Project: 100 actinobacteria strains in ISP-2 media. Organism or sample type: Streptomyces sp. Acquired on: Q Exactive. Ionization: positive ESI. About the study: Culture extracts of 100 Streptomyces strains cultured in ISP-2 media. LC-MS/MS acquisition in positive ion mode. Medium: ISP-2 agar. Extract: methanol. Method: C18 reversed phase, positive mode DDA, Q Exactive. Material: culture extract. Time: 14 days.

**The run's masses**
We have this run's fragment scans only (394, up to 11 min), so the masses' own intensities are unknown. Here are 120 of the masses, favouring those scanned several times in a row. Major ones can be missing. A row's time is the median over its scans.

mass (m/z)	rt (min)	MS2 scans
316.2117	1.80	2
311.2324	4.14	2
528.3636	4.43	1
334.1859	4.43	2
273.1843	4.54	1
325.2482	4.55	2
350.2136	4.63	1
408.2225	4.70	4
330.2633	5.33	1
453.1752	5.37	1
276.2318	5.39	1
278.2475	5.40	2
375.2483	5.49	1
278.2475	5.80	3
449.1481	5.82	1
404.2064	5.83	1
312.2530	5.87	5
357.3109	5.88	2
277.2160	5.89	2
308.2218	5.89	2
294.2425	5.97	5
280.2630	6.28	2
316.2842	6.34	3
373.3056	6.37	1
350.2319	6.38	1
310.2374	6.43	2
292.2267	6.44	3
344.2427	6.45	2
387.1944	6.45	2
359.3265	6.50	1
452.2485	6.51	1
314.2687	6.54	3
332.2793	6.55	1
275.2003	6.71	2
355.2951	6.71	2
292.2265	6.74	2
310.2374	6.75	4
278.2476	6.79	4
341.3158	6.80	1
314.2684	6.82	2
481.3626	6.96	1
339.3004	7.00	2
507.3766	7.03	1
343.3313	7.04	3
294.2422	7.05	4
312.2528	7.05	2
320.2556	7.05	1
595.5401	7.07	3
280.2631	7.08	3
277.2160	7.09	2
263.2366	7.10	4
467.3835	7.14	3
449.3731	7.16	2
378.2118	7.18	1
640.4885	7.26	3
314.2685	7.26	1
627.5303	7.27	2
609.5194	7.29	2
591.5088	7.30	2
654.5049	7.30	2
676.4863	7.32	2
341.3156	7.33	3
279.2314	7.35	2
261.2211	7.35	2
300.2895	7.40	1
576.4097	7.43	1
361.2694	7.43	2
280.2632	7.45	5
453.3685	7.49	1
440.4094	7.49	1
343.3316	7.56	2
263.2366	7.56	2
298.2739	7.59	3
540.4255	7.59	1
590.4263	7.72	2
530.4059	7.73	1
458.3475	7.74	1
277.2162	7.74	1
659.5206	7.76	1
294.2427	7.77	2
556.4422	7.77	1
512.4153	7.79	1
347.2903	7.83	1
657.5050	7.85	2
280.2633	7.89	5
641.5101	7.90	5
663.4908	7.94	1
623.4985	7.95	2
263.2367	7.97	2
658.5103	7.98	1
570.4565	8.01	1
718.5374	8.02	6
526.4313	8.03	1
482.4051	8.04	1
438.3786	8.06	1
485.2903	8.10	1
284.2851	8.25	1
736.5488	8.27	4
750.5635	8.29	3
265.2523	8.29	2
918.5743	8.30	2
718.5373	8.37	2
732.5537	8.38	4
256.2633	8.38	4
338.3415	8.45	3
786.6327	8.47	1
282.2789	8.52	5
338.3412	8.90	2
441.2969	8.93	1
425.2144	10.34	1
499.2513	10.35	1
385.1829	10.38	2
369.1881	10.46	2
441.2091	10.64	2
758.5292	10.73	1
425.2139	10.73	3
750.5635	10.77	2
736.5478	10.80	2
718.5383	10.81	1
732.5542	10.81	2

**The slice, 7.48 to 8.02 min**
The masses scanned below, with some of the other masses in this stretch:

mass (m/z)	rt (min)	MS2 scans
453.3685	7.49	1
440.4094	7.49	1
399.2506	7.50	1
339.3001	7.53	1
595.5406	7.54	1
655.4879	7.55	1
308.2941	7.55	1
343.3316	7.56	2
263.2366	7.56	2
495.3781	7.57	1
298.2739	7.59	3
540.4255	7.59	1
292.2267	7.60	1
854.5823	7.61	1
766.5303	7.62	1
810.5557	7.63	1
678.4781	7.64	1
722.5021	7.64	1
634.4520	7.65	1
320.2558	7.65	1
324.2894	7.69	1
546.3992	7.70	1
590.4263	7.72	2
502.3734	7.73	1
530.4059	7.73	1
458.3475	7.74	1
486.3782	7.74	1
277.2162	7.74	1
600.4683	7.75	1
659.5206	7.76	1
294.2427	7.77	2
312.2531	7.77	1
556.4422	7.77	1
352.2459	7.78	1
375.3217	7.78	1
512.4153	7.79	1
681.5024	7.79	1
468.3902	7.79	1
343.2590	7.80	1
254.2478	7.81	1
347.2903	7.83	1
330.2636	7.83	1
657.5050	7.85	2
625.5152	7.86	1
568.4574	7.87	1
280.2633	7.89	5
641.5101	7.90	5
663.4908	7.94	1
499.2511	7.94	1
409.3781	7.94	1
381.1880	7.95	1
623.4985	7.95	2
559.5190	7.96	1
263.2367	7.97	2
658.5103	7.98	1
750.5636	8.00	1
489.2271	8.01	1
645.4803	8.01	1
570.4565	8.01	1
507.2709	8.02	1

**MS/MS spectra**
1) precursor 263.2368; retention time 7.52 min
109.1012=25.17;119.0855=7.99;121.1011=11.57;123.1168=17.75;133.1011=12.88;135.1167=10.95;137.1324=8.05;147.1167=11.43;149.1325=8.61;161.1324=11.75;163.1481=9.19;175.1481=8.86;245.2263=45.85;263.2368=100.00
Ion formula probably C18H31O+. May be an in-source fragment. (p = 0.82).
Peak formulas, by exact mass:
- 263.2368 precursor
- 245.2263 C18H29+ (loss of H2O)
- 175.1481 C13H19+ (loss of C5H12O)
- 163.1481 C12H19+
- 161.1324 C12H17+
- 149.1325 C11H17+
- 147.1167 C11H15+
- 137.1324 C10H17+
- 119.0855 C9H11+
- 109.1012 C8H13+

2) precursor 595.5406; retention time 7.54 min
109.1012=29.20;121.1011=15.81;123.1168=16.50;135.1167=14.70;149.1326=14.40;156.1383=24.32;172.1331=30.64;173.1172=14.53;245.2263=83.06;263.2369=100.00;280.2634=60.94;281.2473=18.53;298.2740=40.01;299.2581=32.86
Ion formula C36H71N2O4+; adduct and structure open. (p = 0.99).
Peak formulas, by exact mass:
- 299.2581 C18H35O3+
- 298.2740 C18H36NO2+
- 281.2473 C18H33O2+
- 280.2634 C18H34NO+
- 263.2369 C18H31O+
- 245.2263 C18H29+
- 173.1172 C9H17O3+
- 172.1331 C9H18NO2+
- 156.1383 C9H18NO+
- 149.1326 C11H17+
- 109.1012 C8H13+

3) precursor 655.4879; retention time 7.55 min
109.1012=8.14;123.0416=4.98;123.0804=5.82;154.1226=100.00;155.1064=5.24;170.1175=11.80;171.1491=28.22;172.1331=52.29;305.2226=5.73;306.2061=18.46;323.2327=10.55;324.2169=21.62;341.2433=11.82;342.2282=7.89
Small ions: 109.1012 C8H13+. Tentative formulas, best first: C36H67N2O8+ 0.18.

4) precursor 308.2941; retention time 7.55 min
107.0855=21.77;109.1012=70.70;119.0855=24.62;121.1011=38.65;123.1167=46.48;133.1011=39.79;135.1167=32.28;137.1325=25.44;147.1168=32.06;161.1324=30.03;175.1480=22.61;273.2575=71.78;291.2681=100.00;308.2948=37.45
A weak lead: FA 20:2 amide, C20H37NO, [M+H]+. (p = 0.62).
Peak formulas, by exact mass:
- 308.2948 precursor
- 291.2681 C20H35O+ (loss of NH3)
- 273.2575 C20H33+ (loss of H2O + NH3)
- 161.1324 C12H17+
- 147.1168 C11H15+
- 137.1325 C10H17+
- 119.0855 C9H11+
- 109.1012 C8H13+
- 107.0855 C8H11+

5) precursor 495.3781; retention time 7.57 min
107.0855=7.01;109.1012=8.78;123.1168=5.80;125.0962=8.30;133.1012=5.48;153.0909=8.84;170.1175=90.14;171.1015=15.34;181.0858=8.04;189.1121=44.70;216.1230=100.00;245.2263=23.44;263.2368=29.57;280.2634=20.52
Small ions: 125.0962 C8H13O+, 109.1012 C8H13+, 107.0855 C8H11+. Tentative formulas, best first: C28H51N2O5+ 0.42.

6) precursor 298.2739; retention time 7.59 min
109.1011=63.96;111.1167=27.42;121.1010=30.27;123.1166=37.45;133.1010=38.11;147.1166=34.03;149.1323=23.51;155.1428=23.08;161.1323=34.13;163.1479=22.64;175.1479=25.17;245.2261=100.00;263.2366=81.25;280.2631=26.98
Ion formula C18H36NO2+; adduct and structure open. (p = 1.00). Class: Fatty Acyls.
Peak formulas, by exact mass:
- 280.2631 C18H34NO+ (loss of H2O)
- 263.2366 C18H31O+ (loss of H2O + NH3)
- 245.2261 C18H29+ (loss of 2 H2O + NH3)
- 163.1479 C12H19+
- 161.1323 C12H17+
- 155.1428 C10H19O+
- 149.1323 C11H17+
- 147.1166 C11H15+
- 111.1167 C8H15+
- 109.1011 C8H13+

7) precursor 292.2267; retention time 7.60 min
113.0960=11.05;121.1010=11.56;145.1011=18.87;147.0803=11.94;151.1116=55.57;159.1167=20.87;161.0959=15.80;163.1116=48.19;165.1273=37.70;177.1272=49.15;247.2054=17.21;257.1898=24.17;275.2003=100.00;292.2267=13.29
Ion formula C18H30NO2+; adduct and structure open. (p = 1.00).
Peak formulas, by exact mass:
- 292.2267 precursor
- 275.2003 C18H27O2+ (loss of NH3)
- 257.1898 C18H25O+ (loss of H2O + NH3)
- 247.2054 C17H27O+ (loss of CH3NO)
- 177.1272 C12H17O+
- 165.1273 C11H17O+
- 163.1116 C11H15O+
- 161.0959 C11H13O+
- 159.1167 C12H15+
- 151.1116 C10H15O+
- 147.0803 C10H11O+
- 145.1011 C11H13+
- 113.0960 C7H13O+

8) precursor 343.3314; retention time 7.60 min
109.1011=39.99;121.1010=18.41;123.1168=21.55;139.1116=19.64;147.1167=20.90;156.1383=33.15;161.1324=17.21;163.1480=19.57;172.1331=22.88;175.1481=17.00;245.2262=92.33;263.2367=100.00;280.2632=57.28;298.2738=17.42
Neutral losses: C2H7N to 298.2738. Small ions: 109.1011 C8H13+. Tentative formulas, best first: C20H43N2O2+ 0.21.

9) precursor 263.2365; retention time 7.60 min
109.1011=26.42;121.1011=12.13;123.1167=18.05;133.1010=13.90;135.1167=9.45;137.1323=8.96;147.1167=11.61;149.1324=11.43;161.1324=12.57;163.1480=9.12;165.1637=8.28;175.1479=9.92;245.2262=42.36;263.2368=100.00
Ion formula C18H31O+; adduct and structure open. This ion alone may not settle the call. (p = 0.92).
Peak formulas, by exact mass:
- 263.2368 precursor
- 245.2262 C18H29+ (loss of H2O)
- 175.1479 C13H19+ (loss of C5H12O)
- 165.1637 C12H21+ (loss of C6H10O)
- 163.1480 C12H19+
- 161.1324 C12H17+
- 149.1324 C11H17+
- 147.1167 C11H15+
- 137.1323 C10H17+
- 109.1011 C8H13+

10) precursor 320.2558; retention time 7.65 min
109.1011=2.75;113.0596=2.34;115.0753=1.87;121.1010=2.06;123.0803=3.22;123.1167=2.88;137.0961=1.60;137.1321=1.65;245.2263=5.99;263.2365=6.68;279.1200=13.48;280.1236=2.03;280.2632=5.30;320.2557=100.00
Ion formula C18H35NNaO2+; adduct and structure open. (p = 0.97). Class: Fatty Acyls. This ion alone may not settle the call.
Peak formulas, by exact mass:
- 320.2557 precursor
- 280.2632 C18H34NO+ (loss of HNaO)
- 263.2365 C18H31O+
- 245.2263 C18H29+
- 137.1321 C10H17+
- 115.0753 C6H11O2+
- 113.0596 C6H9O2+
- 109.1011 C8H13+

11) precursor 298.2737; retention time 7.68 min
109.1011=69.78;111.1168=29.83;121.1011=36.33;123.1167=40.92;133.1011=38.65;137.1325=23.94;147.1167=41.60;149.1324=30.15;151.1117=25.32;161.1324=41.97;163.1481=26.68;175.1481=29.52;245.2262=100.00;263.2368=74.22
Ion formula C18H36NO2+; adduct and structure open. (p = 1.00).
Peak formulas, by exact mass:
- 263.2368 C18H31O+ (loss of H2O + NH3)
- 245.2262 C18H29+ (loss of 2 H2O + NH3)
- 163.1481 C12H19+
- 161.1324 C12H17+
- 151.1117 C10H15O+
- 149.1324 C11H17+
- 147.1167 C11H15+
- 137.1325 C10H17+
- 111.1168 C8H15+
- 109.1011 C8H13+

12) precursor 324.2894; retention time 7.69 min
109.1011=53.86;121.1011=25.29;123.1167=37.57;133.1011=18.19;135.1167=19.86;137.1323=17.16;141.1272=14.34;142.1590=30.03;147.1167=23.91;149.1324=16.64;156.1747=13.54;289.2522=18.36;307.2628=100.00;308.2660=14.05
Ion formula C20H38NO2+; adduct and structure open. (p = 1.00).
Peak formulas, by exact mass:
- 307.2628 C20H35O2+ (loss of NH3)
- 289.2522 C20H33O+ (loss of H2O + NH3)
- 156.1747 C10H22N+
- 149.1324 C11H17+
- 147.1167 C11H15+
- 141.1272 C9H17O+
- 137.1323 C10H17+
- 109.1011 C8H13+

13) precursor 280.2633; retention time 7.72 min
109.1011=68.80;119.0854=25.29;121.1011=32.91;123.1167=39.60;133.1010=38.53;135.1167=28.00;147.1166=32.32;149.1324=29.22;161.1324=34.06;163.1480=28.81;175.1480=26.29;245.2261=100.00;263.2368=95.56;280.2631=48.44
Ion formula C18H34NO+; adduct and structure open. (p = 1.00).
Peak formulas, by exact mass:
- 280.2631 precursor
- 263.2368 C18H31O+ (loss of NH3)
- 245.2261 C18H29+ (loss of H2O + NH3)
- 163.1480 C12H19+
- 149.1324 C11H17+
- 147.1166 C11H15+
- 119.0854 C9H11+
- 109.1011 C8H13+

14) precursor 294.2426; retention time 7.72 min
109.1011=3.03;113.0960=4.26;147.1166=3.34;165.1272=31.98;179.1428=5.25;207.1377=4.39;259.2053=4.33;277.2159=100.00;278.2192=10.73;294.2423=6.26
Ion formula C18H32NO2+; adduct and structure open. (p = 1.00).
Peak formulas, by exact mass:
- 294.2423 precursor
- 277.2159 C18H29O2+ (loss of NH3)
- 259.2053 C18H27O+ (loss of H2O + NH3)
- 207.1377 C13H19O2+ (loss of C5H13N)
- 179.1428 C12H19O+
- 165.1272 C11H17O+
- 113.0960 C7H13O+

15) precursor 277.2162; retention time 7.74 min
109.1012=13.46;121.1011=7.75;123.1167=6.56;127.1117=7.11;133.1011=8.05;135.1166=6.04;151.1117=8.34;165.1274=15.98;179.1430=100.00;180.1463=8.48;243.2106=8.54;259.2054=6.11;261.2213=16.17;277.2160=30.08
Ion formula C18H29O2+; adduct and structure open. (p = 1.00).
Peak formulas, by exact mass:
- 277.2160 precursor
- 259.2054 C18H27O+ (loss of H2O)
- 179.1430 C12H19O+ (loss of C6H10O)
- 165.1274 C11H17O+
- 151.1117 C10H15O+
- 127.1117 C8H15O+
- 109.1012 C8H13+

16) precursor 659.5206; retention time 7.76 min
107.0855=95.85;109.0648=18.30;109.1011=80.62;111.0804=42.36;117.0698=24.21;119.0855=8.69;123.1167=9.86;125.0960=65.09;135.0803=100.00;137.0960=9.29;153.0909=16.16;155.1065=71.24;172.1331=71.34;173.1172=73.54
Small ions: 119.0855 C9H11+, 117.0698 C9H9+, 109.1011 C8H13+, 107.0855 C8H11+. Tentative formulas, best first: C36H71N2O8+ 0.25.

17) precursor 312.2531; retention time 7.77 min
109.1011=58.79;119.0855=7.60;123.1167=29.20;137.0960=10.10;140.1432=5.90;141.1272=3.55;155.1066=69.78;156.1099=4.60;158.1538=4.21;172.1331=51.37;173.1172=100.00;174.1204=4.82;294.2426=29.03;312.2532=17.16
C18H34NO3+; most likely C18H33NO3 as [M+H]+. No structure assigned. (p = 0.84).
Peak formulas, by exact mass:
- 312.2532 precursor
- 294.2426 C18H32NO2+ (loss of H2O)
- 173.1172 C9H17O3+
- 172.1331 C9H18NO2+
- 158.1538 C9H20NO+
- 155.1066 C9H15O2+
- 140.1432 C9H18N+
- 119.0855 C9H11+
- 109.1011 C8H13+

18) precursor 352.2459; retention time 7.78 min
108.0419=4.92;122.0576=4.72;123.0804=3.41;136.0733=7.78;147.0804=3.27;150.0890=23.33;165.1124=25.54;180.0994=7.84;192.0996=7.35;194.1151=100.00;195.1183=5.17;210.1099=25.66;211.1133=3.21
Ion formula probably C18H35NNaO4+. (p = 0.72).
Peak formulas, by exact mass:
- 210.1099 C9H17NNaO3+
- 194.1151 C9H17NNaO2+
- 192.0996 C9H15NNaO2+
- 180.0994 C8H15NNaO2+
- 165.1124 C7H17O4+
- 150.0890 C7H13NNaO+
- 136.0733 C6H11NNaO+
- 122.0576 C5H9NNaO+
- 108.0419 C4H7NNaO+

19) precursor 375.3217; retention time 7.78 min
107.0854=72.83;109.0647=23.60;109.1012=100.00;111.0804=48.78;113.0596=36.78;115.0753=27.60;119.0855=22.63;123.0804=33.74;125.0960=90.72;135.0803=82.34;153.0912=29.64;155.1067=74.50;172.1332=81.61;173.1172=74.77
Small ions: 155.1067 C9H15O2+, 119.0855 C9H11+, 109.1012 C8H13+, 107.0854 C8H11+. Tentative formulas, best first: C20H43N2O4+ 0.48.

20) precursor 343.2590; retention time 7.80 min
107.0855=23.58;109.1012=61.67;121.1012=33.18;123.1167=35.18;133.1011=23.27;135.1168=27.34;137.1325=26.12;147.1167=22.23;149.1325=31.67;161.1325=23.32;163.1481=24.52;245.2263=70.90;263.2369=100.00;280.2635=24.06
Ion formula probably C18H35N2O4+. The call may need more than this one scan. (p = 0.58).
Peak formulas, by exact mass:
- 163.1481 C12H19+
- 161.1325 C12H17+
- 149.1325 C11H17+
- 147.1167 C11H15+
- 137.1325 C10H17+
- 109.1012 C8H13+
- 107.0855 C8H11+

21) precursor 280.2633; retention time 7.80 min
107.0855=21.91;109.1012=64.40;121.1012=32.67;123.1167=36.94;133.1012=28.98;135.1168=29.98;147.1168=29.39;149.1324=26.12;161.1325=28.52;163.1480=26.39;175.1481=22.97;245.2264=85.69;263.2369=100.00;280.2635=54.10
Ion formula C18H34NO+; adduct and structure open. (p = 1.00).
Peak formulas, by exact mass:
- 280.2635 precursor
- 263.2369 C18H31O+ (loss of NH3)
- 245.2264 C18H29+ (loss of H2O + NH3)
- 163.1480 C12H19+
- 149.1324 C11H17+
- 147.1168 C11H15+
- 109.1012 C8H13+
- 107.0855 C8H11+

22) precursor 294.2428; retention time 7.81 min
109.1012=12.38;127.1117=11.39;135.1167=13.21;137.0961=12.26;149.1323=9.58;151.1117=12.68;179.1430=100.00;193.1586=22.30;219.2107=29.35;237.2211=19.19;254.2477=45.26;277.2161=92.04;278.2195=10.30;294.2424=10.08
Ion formula C18H32NO2+; adduct and structure open. (p = 0.99).
Peak formulas, by exact mass:
- 294.2424 precursor
- 277.2161 C18H29O2+ (loss of NH3)
- 237.2211 C16H29O+ (loss of C2H3NO)
- 219.2107 C16H27+ (loss of C2H5NO2)
- 193.1586 C13H21O+
- 179.1430 C12H19O+
- 151.1117 C10H15O+
- 149.1323 C11H17+
- 127.1117 C8H15O+
- 109.1012 C8H13+

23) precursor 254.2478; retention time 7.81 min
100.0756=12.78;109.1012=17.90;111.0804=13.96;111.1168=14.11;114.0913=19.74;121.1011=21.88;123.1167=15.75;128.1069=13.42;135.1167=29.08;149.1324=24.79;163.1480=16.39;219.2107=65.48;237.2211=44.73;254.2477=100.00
Ion formula C16H32NO+; adduct and structure open. (p = 1.00).
Peak formulas, by exact mass:
- 254.2477 precursor
- 237.2211 C16H29O+ (loss of NH3)
- 219.2107 C16H27+ (loss of H2O + NH3)
- 128.1069 C7H14NO+
- 114.0913 C6H12NO+
- 111.1168 C8H15+
- 111.0804 C7H11O+
- 109.1012 C8H13+
- 100.0756 C5H10NO+

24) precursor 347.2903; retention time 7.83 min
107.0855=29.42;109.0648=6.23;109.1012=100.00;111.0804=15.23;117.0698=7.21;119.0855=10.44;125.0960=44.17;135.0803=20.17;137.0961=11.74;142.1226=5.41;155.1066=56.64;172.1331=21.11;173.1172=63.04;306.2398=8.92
Ion formula probably C18H39N2O4+. (p = 0.84).
Peak formulas, by exact mass:
- 173.1172 C9H17O3+
- 172.1331 C9H18NO2+
- 155.1066 C9H15O2+
- 142.1226 C8H16NO+
- 135.0803 C9H11O+
- 125.0960 C8H13O+
- 119.0855 C9H11+
- 117.0698 C9H9+
- 111.0804 C7H11O+
- 109.1012 C8H13+
- 109.0648 C7H9O+
- 107.0855 C8H11+

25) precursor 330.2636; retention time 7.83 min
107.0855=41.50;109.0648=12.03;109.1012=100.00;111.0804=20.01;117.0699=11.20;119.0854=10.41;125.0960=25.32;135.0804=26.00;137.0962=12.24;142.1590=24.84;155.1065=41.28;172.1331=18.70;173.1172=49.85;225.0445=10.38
Ion formula C18H36NO4+; adduct and structure open. (p = 0.96).
Peak formulas, by exact mass:
- 173.1172 C9H17O3+
- 172.1331 C9H18NO2+
- 155.1065 C9H15O2+
- 135.0804 C9H11O+
- 125.0960 C8H13O+
- 119.0854 C9H11+
- 117.0699 C9H9+
- 111.0804 C7H11O+
- 109.1012 C8H13+
- 109.0648 C7H9O+
- 107.0855 C8H11+

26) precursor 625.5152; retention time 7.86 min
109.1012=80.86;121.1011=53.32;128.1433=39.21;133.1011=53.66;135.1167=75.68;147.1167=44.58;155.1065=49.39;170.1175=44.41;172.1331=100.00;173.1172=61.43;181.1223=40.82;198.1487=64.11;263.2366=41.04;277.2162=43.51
Small ions: 147.1167 C11H15+, 128.1433 C8H18N+, 109.1012 C8H13+. Tentative formulas, best first: C36H69N2O6+ 0.28.

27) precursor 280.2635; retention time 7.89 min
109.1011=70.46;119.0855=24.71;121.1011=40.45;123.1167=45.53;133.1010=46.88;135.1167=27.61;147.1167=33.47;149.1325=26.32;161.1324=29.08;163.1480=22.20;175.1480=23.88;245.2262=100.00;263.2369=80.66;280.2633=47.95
Ion formula C18H34NO+; adduct and structure open. (p = 0.98).
Peak formulas, by exact mass:
- 280.2633 precursor
- 263.2369 C18H31O+ (loss of NH3)
- 245.2262 C18H29+ (loss of H2O + NH3)
- 163.1480 C12H19+
- 149.1325 C11H17+
- 147.1167 C11H15+
- 119.0855 C9H11+
- 109.1011 C8H13+

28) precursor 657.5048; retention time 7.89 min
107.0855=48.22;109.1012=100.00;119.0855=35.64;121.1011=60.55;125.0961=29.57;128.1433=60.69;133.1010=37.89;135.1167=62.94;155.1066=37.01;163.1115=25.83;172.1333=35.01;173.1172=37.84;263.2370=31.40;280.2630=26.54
Small ions: 128.1433 C8H18N+, 125.0961 C8H13O+, 119.0855 C9H11+, 109.1012 C8H13+, 107.0855 C8H11+. Tentative formulas, best first: C36H69N2O8+ 0.45.

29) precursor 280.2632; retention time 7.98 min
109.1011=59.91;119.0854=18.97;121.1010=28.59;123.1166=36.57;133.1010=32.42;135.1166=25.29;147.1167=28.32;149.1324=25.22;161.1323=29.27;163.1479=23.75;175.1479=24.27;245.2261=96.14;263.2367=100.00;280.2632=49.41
Ion formula C18H34NO+; adduct and structure open. (p = 1.00).
Peak formulas, by exact mass:
- 280.2632 precursor
- 263.2367 C18H31O+ (loss of NH3)
- 245.2261 C18H29+ (loss of H2O + NH3)
- 163.1479 C12H19+
- 149.1324 C11H17+
- 147.1167 C11H15+
- 119.0854 C9H11+
- 109.1011 C8H13+

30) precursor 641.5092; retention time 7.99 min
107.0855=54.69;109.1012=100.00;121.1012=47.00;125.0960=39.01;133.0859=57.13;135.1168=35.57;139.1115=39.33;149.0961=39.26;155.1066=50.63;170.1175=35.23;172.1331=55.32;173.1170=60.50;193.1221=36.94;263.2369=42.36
Small ions: 149.0961 C10H13O+, 109.1012 C8H13+, 107.0855 C8H11+. Tentative formulas, best first: C36H69N2O7+ 0.44.

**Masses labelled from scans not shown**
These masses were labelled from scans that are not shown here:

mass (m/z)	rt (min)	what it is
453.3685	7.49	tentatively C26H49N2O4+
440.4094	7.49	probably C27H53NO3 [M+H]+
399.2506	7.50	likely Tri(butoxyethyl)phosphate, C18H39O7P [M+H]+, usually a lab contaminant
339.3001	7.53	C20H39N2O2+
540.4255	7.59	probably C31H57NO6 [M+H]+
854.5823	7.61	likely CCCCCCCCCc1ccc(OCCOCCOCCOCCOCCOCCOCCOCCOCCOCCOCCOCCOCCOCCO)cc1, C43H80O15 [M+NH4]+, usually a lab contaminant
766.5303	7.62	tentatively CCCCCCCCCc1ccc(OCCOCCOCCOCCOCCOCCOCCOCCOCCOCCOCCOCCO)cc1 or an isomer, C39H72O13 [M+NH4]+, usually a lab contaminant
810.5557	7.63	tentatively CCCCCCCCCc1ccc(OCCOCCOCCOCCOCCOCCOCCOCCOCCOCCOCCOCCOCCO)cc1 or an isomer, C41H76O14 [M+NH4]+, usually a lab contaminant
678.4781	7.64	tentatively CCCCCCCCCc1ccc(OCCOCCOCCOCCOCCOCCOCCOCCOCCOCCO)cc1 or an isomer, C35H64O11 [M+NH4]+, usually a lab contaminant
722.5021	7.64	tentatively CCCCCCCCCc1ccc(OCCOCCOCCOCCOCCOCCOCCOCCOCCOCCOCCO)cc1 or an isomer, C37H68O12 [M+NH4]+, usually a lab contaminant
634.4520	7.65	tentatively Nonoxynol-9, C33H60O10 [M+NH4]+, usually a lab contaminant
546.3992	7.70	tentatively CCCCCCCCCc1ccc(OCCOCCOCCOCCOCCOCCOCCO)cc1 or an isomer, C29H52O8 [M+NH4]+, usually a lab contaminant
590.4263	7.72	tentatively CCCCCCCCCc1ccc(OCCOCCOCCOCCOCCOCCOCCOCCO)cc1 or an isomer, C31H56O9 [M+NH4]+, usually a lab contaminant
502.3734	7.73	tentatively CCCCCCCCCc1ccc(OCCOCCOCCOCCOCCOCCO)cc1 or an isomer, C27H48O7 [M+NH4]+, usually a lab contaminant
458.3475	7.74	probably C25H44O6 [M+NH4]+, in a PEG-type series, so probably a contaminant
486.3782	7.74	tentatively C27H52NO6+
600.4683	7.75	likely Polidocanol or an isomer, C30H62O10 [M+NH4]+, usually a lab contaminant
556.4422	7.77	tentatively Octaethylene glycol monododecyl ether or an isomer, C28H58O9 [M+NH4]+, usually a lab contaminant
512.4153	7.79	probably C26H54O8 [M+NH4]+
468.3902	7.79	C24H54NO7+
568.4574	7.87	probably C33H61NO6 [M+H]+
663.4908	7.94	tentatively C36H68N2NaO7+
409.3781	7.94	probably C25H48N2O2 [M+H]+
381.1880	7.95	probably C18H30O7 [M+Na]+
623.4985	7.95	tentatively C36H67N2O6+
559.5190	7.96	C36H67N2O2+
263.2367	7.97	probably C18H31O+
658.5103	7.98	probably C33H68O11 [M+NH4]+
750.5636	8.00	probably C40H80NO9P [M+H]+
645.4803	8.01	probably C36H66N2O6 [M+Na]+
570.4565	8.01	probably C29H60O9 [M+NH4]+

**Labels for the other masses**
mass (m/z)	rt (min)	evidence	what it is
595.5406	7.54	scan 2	C36H71N2O4+
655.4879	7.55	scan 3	not assigned
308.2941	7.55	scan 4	tentatively FA 20:2 amide, C20H37NO [M+H]+
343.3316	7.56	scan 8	not assigned
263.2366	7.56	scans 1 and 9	tentatively C18H31O+
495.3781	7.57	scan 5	not assigned
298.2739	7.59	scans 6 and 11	C18H36NO2+
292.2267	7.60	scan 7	C18H30NO2+
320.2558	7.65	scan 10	probably C18H35NNaO2+
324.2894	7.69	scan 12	C20H38NO2+
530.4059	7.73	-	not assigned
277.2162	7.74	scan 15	C18H29O2+
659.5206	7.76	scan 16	not assigned
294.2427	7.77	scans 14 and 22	C18H32NO2+
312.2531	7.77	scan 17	probably C18H33NO3 [M+H]+
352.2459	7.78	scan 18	tentatively C18H35NNaO4+
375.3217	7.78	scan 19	not assigned
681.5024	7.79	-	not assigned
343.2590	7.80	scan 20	tentatively C18H35N2O4+
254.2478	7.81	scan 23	C16H32NO+
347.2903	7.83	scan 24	tentatively C18H39N2O4+
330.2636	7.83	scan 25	C18H36NO4+
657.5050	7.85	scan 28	not assigned
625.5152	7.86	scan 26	not assigned
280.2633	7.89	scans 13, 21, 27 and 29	C18H34NO+
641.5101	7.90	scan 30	not assigned
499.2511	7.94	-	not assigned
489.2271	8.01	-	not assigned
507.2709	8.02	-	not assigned